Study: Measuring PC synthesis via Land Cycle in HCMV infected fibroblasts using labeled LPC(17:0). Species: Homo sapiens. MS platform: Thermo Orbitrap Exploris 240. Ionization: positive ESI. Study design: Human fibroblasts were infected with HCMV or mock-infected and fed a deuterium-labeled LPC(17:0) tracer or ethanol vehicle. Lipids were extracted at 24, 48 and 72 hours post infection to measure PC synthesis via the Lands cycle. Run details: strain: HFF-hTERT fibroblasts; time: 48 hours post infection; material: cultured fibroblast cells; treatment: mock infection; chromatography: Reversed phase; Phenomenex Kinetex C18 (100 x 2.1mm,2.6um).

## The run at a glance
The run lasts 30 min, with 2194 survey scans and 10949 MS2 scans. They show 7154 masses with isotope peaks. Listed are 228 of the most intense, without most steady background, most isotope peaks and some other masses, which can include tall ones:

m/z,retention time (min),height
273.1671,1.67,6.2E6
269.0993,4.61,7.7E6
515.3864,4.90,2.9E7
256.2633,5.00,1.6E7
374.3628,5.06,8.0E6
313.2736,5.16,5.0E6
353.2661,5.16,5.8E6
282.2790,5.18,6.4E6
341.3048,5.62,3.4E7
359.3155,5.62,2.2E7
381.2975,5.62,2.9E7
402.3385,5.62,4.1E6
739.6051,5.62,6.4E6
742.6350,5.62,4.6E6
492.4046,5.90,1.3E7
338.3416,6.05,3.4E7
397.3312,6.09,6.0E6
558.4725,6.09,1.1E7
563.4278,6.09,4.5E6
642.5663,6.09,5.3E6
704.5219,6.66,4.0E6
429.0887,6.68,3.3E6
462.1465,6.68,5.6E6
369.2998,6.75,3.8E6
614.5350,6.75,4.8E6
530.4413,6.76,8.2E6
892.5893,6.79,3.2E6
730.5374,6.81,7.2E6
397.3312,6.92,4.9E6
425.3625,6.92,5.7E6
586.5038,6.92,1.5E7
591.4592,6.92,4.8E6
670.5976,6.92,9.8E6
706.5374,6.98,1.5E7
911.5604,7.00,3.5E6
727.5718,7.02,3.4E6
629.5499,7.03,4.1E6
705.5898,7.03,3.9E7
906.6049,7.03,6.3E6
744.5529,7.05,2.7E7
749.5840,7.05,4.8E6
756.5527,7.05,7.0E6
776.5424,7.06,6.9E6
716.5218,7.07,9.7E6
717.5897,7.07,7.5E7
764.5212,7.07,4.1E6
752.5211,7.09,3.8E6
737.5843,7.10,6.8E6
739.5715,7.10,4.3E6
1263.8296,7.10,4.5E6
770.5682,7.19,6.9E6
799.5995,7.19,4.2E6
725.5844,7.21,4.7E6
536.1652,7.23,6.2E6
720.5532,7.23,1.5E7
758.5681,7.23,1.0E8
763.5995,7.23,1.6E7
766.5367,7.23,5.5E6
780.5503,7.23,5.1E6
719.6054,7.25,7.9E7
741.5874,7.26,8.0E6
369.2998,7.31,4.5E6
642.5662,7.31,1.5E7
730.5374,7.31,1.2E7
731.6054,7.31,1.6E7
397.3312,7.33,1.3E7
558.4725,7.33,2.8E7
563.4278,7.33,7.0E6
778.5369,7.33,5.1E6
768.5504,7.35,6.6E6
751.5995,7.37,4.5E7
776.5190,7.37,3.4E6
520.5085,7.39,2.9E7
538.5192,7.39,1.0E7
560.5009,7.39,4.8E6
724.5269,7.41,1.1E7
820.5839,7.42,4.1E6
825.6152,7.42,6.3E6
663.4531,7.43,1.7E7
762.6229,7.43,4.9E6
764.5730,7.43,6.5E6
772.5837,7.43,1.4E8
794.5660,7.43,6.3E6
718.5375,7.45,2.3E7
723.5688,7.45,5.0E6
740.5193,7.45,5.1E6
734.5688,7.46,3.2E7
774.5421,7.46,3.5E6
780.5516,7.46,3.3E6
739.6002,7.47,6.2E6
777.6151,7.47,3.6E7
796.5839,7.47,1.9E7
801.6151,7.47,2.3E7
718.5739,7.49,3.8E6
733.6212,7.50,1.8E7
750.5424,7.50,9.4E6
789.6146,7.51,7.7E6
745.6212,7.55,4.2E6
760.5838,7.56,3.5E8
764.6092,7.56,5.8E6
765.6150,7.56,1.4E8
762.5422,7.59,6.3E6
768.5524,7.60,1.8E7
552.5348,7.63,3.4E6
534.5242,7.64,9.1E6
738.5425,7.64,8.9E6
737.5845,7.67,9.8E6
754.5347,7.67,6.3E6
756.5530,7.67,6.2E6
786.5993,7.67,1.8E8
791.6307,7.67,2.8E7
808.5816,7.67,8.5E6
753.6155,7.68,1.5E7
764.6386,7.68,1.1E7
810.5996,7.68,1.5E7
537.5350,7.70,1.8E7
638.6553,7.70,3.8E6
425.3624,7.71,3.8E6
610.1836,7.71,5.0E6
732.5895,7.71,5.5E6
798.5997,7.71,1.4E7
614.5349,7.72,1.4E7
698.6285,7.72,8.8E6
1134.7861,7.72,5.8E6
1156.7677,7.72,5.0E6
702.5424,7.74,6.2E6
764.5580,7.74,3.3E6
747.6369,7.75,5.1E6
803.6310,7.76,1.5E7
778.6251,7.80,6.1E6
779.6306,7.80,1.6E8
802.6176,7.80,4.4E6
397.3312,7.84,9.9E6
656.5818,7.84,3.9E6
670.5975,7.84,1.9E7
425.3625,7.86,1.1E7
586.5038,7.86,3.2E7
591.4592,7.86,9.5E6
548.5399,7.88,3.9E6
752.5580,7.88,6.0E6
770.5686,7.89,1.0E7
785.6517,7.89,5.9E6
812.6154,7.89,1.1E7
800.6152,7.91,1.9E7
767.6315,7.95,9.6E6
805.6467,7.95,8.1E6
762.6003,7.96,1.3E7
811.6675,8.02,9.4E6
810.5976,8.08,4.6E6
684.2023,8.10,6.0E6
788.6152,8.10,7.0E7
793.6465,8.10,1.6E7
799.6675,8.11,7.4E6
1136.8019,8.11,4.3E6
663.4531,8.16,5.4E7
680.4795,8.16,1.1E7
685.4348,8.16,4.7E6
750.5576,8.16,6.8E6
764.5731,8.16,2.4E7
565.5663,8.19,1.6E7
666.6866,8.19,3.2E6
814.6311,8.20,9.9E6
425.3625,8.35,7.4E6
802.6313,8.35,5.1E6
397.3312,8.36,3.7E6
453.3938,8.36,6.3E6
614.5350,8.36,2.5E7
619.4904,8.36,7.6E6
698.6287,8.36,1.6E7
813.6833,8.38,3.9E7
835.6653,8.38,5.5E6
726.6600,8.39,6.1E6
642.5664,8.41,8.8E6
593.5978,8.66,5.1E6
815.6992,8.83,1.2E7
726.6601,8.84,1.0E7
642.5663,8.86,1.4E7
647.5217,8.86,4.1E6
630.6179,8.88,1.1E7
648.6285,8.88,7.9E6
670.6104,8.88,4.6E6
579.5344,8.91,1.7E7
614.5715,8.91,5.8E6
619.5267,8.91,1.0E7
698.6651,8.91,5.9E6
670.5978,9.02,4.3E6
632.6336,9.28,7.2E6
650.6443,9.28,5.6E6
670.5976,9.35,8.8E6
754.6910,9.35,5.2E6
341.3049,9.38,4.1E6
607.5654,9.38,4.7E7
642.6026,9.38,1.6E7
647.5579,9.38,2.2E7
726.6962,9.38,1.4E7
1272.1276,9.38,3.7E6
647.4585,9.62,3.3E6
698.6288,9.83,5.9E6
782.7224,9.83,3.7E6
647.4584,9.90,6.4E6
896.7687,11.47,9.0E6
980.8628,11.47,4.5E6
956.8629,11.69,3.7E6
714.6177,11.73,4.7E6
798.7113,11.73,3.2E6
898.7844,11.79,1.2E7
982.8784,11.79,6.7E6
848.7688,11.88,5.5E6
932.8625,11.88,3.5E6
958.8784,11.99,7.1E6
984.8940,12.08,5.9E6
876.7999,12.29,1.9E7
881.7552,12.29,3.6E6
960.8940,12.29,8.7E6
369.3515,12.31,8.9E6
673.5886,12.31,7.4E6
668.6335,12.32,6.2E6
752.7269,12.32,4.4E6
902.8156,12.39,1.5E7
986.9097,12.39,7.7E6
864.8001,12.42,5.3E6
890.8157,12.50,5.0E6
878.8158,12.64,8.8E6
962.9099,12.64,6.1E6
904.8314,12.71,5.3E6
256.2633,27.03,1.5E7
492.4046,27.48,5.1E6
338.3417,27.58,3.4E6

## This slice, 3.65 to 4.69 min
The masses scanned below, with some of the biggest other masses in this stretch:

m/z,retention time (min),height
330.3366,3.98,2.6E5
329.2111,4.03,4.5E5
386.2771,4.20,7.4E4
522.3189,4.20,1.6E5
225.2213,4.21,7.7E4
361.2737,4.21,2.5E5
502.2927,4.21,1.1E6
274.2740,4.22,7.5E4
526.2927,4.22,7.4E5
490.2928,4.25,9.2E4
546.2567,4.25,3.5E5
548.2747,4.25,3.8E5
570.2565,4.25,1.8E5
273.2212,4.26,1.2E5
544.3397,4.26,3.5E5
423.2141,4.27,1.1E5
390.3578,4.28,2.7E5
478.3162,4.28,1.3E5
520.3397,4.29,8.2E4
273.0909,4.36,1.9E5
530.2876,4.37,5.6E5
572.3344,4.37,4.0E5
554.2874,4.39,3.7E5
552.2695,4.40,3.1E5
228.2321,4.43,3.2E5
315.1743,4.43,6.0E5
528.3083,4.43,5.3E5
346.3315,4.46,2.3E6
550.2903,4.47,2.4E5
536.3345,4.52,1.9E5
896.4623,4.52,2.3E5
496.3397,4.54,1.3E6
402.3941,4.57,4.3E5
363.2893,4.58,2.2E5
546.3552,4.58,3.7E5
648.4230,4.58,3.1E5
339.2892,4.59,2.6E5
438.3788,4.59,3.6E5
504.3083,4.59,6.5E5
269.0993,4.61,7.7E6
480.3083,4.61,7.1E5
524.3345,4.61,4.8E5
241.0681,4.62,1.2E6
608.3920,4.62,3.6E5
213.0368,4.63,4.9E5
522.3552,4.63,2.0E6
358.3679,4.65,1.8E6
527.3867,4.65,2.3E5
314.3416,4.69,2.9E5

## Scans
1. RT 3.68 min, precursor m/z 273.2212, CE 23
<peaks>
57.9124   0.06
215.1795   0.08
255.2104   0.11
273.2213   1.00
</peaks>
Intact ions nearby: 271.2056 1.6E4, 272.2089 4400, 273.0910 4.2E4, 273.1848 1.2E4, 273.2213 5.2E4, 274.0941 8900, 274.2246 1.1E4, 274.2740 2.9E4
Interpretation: The ion is C19H29O+. Confidence 0.97.
Peak assignments: 215.1795 = C16H23+ (loss of C3H6O); 255.2104 = C19H27+ (loss of H2O); 273.2213 = C19H29O+ (precursor)

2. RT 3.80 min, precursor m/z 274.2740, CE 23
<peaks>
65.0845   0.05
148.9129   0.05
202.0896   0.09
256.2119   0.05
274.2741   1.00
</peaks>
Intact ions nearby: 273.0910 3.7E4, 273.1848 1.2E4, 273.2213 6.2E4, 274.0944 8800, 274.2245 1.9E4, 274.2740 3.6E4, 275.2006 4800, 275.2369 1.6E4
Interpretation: Ion formula probably C16H36NO2+.

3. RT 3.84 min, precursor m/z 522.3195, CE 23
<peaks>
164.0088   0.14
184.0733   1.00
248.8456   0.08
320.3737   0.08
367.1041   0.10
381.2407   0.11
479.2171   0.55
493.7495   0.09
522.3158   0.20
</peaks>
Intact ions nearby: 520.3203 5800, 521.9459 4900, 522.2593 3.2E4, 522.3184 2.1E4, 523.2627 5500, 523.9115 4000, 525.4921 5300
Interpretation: Ion formula probably C25H49NO8P+. Confidence 0.68. Class: Glycerophospholipids. The spectrum may be mixed.
Peak assignments: 184.0733 = C5H15NO4P+; 381.2407 = C18H38O6P+; 522.3158 = C25H49NO8P+ (precursor)

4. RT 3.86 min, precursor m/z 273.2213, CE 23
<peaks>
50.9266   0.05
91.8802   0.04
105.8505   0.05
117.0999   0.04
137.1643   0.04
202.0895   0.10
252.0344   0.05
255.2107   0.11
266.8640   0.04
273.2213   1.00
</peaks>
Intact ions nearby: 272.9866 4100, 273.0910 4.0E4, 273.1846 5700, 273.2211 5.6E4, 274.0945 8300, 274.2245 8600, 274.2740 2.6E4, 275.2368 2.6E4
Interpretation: The ion is C19H29O+. A better scan would help confirm this.

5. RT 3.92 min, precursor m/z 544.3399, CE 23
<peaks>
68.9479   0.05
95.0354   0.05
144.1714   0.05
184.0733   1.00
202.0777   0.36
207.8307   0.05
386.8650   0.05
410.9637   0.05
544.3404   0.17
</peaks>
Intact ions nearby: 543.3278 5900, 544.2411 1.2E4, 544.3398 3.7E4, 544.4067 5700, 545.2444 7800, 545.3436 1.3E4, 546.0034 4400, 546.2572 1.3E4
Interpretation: Ion formula probably C28H51NO7P+. Confidence 0.84. Class: Glycerophospholipids.
Peak assignments: 184.0733 = C5H15NO4P+; 544.3404 = C28H51NO7P+ (precursor)

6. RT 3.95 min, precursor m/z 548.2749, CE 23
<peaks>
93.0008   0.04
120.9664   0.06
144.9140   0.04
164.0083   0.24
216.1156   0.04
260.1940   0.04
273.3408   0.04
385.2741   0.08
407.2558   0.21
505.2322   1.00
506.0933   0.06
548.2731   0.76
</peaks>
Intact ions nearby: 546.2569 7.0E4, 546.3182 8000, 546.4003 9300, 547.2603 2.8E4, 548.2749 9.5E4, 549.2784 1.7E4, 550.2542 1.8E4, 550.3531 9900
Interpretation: Tentatively the lipid LPE 22:6 (C27H44NO7P, [M+Na]+). Confidence 0.66.
Peak assignments: 164.0083 = C2H8NNaO4P+; 385.2741 = C25H37O3+; 505.2322 = C25H39NaO7P+ (loss of C2H5N); 548.2731 = C27H44NNaO7P+ (precursor)

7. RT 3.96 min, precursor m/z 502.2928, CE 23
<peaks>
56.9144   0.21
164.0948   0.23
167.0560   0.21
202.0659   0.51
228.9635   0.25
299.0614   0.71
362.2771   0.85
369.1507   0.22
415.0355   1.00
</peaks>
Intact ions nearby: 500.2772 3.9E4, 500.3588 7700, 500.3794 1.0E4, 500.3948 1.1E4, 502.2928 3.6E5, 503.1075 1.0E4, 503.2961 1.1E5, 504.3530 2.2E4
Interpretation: Likely siloxane background ion. Confidence 0.95.

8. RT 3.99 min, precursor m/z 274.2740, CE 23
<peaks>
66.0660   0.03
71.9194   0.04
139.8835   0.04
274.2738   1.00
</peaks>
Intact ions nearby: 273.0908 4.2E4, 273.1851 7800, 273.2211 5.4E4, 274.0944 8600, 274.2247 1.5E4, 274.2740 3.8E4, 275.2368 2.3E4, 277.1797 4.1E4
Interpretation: Ion formula probably C16H36NO2+.

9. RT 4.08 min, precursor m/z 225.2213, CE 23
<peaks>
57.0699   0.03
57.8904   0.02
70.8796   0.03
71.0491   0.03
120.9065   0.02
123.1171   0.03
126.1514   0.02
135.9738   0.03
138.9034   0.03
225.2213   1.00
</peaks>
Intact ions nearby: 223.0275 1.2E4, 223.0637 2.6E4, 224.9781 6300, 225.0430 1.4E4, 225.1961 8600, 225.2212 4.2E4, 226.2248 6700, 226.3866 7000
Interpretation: Ion formula probably C15H29O+.

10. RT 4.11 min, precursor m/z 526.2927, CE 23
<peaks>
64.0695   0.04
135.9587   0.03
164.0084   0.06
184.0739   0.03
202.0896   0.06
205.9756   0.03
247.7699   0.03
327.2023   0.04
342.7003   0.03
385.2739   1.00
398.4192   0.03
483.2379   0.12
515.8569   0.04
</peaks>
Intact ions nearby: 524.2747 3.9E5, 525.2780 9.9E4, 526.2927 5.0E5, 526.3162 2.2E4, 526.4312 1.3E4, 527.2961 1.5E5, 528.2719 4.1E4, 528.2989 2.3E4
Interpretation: Elutes with scan 6, and together they fit one molecule, C27H44NO7P, as [M+Na]+ there and [M+H]+ here. [M+H]+ of LPE 22:6, C27H44NO7P (rule-based lipid annotation).
Peak assignments: 385.2739 = C25H37O3+; 483.2379 = C24H38NO7P+•

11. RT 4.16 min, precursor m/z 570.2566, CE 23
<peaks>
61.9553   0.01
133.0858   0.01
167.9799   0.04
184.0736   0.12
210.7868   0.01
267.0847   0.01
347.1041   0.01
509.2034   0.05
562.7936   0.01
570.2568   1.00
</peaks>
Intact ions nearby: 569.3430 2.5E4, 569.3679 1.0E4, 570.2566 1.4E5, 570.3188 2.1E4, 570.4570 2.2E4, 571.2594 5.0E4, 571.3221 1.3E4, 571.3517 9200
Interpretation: Elutes with scan 10, and together they fit one molecule, C27H44NO7P, as [M+H]+ there and [M+2Na-H]+ here. From this scan alone: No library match. Tentative formulas, best first: C31H37N3NaO6+ 0.44.

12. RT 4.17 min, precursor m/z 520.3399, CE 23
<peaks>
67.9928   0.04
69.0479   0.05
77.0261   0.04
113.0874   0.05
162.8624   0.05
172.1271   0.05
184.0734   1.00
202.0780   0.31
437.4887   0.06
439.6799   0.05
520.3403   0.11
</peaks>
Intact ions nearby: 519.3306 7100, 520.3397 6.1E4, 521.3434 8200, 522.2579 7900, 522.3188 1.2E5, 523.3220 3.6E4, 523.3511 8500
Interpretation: Tentatively the lipid LPC 18:2 (C26H50NO7P, [M+H]+). Confidence 0.63.
Peak assignments: 184.0734 = C5H15NO4P+; 520.3403 = C26H51NO7P+ (precursor)

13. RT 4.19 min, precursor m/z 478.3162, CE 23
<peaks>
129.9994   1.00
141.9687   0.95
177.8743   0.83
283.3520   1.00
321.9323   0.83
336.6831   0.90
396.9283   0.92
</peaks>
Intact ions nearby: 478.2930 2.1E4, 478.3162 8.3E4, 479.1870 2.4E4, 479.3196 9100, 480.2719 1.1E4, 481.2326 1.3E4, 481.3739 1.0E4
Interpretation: Ion formula probably C27H44NO6+. A better scan would help confirm this. Some main peaks are unassigned, so the spectrum may be mixed.

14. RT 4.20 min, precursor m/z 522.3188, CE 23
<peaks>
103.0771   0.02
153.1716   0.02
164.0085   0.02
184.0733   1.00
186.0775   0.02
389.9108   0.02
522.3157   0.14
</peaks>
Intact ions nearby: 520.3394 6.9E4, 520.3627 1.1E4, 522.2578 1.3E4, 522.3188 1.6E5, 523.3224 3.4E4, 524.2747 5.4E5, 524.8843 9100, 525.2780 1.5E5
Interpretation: Ion formula probably C25H49NO8P+. Confidence 0.77.
Peak assignments: 184.0733 = C5H15NO4P+; 522.3157 = C25H49NO8P+ (precursor)

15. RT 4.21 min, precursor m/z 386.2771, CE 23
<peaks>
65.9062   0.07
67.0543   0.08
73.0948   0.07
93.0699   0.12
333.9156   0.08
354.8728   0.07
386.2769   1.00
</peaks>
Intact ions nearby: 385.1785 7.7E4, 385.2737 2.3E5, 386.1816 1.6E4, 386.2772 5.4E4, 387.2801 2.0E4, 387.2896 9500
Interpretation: The ion is C25H37O3+. The selected precursor is its M+1 isotope peak.

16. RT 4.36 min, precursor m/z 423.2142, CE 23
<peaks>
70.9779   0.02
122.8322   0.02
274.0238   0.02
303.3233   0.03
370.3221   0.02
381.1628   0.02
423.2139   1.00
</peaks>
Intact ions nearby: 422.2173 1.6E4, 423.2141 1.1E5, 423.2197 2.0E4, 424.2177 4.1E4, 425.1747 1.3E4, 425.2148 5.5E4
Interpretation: Ion formula probably C24H32NaO5+. This ion alone may not settle the call.

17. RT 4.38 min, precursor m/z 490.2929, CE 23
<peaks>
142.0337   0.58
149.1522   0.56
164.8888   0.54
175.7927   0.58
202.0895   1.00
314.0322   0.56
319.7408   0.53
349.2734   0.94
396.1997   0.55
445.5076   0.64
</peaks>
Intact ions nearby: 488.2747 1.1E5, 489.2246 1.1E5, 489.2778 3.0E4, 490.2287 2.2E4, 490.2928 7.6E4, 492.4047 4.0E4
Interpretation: LPE 19:3, C24H44NO7P, [M+H]+; lysophosphatidylethanolamine by its class-specific fragments.
Peak assignments: 349.2734 = C22H37O3+

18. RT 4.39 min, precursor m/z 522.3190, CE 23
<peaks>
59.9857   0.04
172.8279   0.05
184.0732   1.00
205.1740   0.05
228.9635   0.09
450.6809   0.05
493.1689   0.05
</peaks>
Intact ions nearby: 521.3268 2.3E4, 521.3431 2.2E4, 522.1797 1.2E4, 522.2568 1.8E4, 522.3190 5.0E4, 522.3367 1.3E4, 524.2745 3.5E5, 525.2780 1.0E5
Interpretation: Ion formula probably C25H49NO8P+. Confidence 0.73.
Peak assignments: 184.0732 = C5H15NO4P+

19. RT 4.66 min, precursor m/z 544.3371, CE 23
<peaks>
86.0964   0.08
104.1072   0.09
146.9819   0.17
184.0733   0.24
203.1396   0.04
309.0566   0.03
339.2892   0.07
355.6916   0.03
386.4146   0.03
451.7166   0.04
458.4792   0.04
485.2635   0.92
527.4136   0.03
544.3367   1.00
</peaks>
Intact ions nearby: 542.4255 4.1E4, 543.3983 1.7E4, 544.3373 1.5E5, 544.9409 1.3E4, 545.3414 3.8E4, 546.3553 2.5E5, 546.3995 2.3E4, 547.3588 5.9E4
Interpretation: Likely formula C26H52NO7P ([M+Na]+, ion C26H52NNaO7P+). Confidence 0.93.
Peak assignments: 86.0964 = C5H12N+; 104.1072 = C5H14NO+; 146.9819 = C2H5NaO4P+; 339.2892 = C21H39O3+; 485.2635 = C23H43NaO7P+ (loss of C3H9N); 544.3367 = C26H52NNaO7P+ (precursor)

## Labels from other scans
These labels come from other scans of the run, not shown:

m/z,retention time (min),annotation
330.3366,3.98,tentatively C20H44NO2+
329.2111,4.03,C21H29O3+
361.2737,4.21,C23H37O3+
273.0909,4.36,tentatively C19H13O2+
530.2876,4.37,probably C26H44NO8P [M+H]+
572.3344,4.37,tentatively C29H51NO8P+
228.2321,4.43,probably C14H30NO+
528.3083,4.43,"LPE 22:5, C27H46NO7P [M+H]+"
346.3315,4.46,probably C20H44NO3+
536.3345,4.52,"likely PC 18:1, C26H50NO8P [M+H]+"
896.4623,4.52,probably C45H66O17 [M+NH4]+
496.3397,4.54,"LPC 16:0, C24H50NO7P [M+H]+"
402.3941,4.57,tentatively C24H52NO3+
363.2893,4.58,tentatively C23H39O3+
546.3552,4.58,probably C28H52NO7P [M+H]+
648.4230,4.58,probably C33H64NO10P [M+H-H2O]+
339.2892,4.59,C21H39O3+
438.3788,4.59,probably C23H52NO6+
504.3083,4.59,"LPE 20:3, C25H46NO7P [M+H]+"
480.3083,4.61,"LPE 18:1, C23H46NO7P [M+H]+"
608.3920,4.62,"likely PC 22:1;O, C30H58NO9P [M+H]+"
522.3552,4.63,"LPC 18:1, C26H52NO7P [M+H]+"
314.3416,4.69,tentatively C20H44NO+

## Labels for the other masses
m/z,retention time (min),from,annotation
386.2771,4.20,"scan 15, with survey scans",probably an isotope peak of 385.2737
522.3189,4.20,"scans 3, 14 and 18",tentatively C25H49NO8P+ (the spectrum may be mixed)
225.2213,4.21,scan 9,tentatively C15H29O+
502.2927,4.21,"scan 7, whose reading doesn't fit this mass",unlabelled
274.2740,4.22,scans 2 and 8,tentatively C16H36NO2+
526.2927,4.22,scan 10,"LPE 22:6, C27H44NO7P [M+H]+"
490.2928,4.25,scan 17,"LPE 19:3, C24H44NO7P [M+H]+"
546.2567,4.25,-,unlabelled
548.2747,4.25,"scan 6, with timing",probably [M+Na]+ of the molecule that gives 526.2927 (LPE 22:6)
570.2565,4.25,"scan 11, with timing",probably [M+2Na-H]+ of the molecule that gives 526.2927 (LPE 22:6)
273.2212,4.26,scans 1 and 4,C19H29O+
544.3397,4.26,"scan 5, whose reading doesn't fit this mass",unlabelled
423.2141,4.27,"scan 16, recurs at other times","tentatively C24H32NaO5+ (perhaps background, or a peak's tail)"
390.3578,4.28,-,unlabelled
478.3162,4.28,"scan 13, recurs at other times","tentatively C27H44NO6+ (the spectrum may be mixed) (perhaps background, or a peak's tail)"
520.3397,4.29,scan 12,"tentatively LPC 18:2, C26H50NO7P [M+H]+"
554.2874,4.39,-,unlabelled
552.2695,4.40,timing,probably [M+Na]+ of the molecule that gives 530.2876 (C26H44NO8P)
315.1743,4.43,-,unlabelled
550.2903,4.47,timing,probably [M+Na]+ of the molecule that gives 528.3083 (LPE 22:5)
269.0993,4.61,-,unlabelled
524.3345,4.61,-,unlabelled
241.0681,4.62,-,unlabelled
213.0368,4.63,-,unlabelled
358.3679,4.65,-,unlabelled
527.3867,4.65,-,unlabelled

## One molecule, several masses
- At 4.22 min, 3 masses probably come from one molecule, LPE 22:6 (C27H44NO7P): 526.2927 [M+H]+, 548.2747 [M+Na]+ and 570.2565 [M+2Na-H]+.
- At 4.37 min, 2 masses probably come from one molecule, C26H44NO8P: 530.2876 [M+H]+ and 552.2695 [M+Na]+.
- At 4.43 min, 2 masses probably come from one molecule, LPE 22:5 (C27H46NO7P): 528.3083 [M+H]+ and 550.2903 [M+Na]+.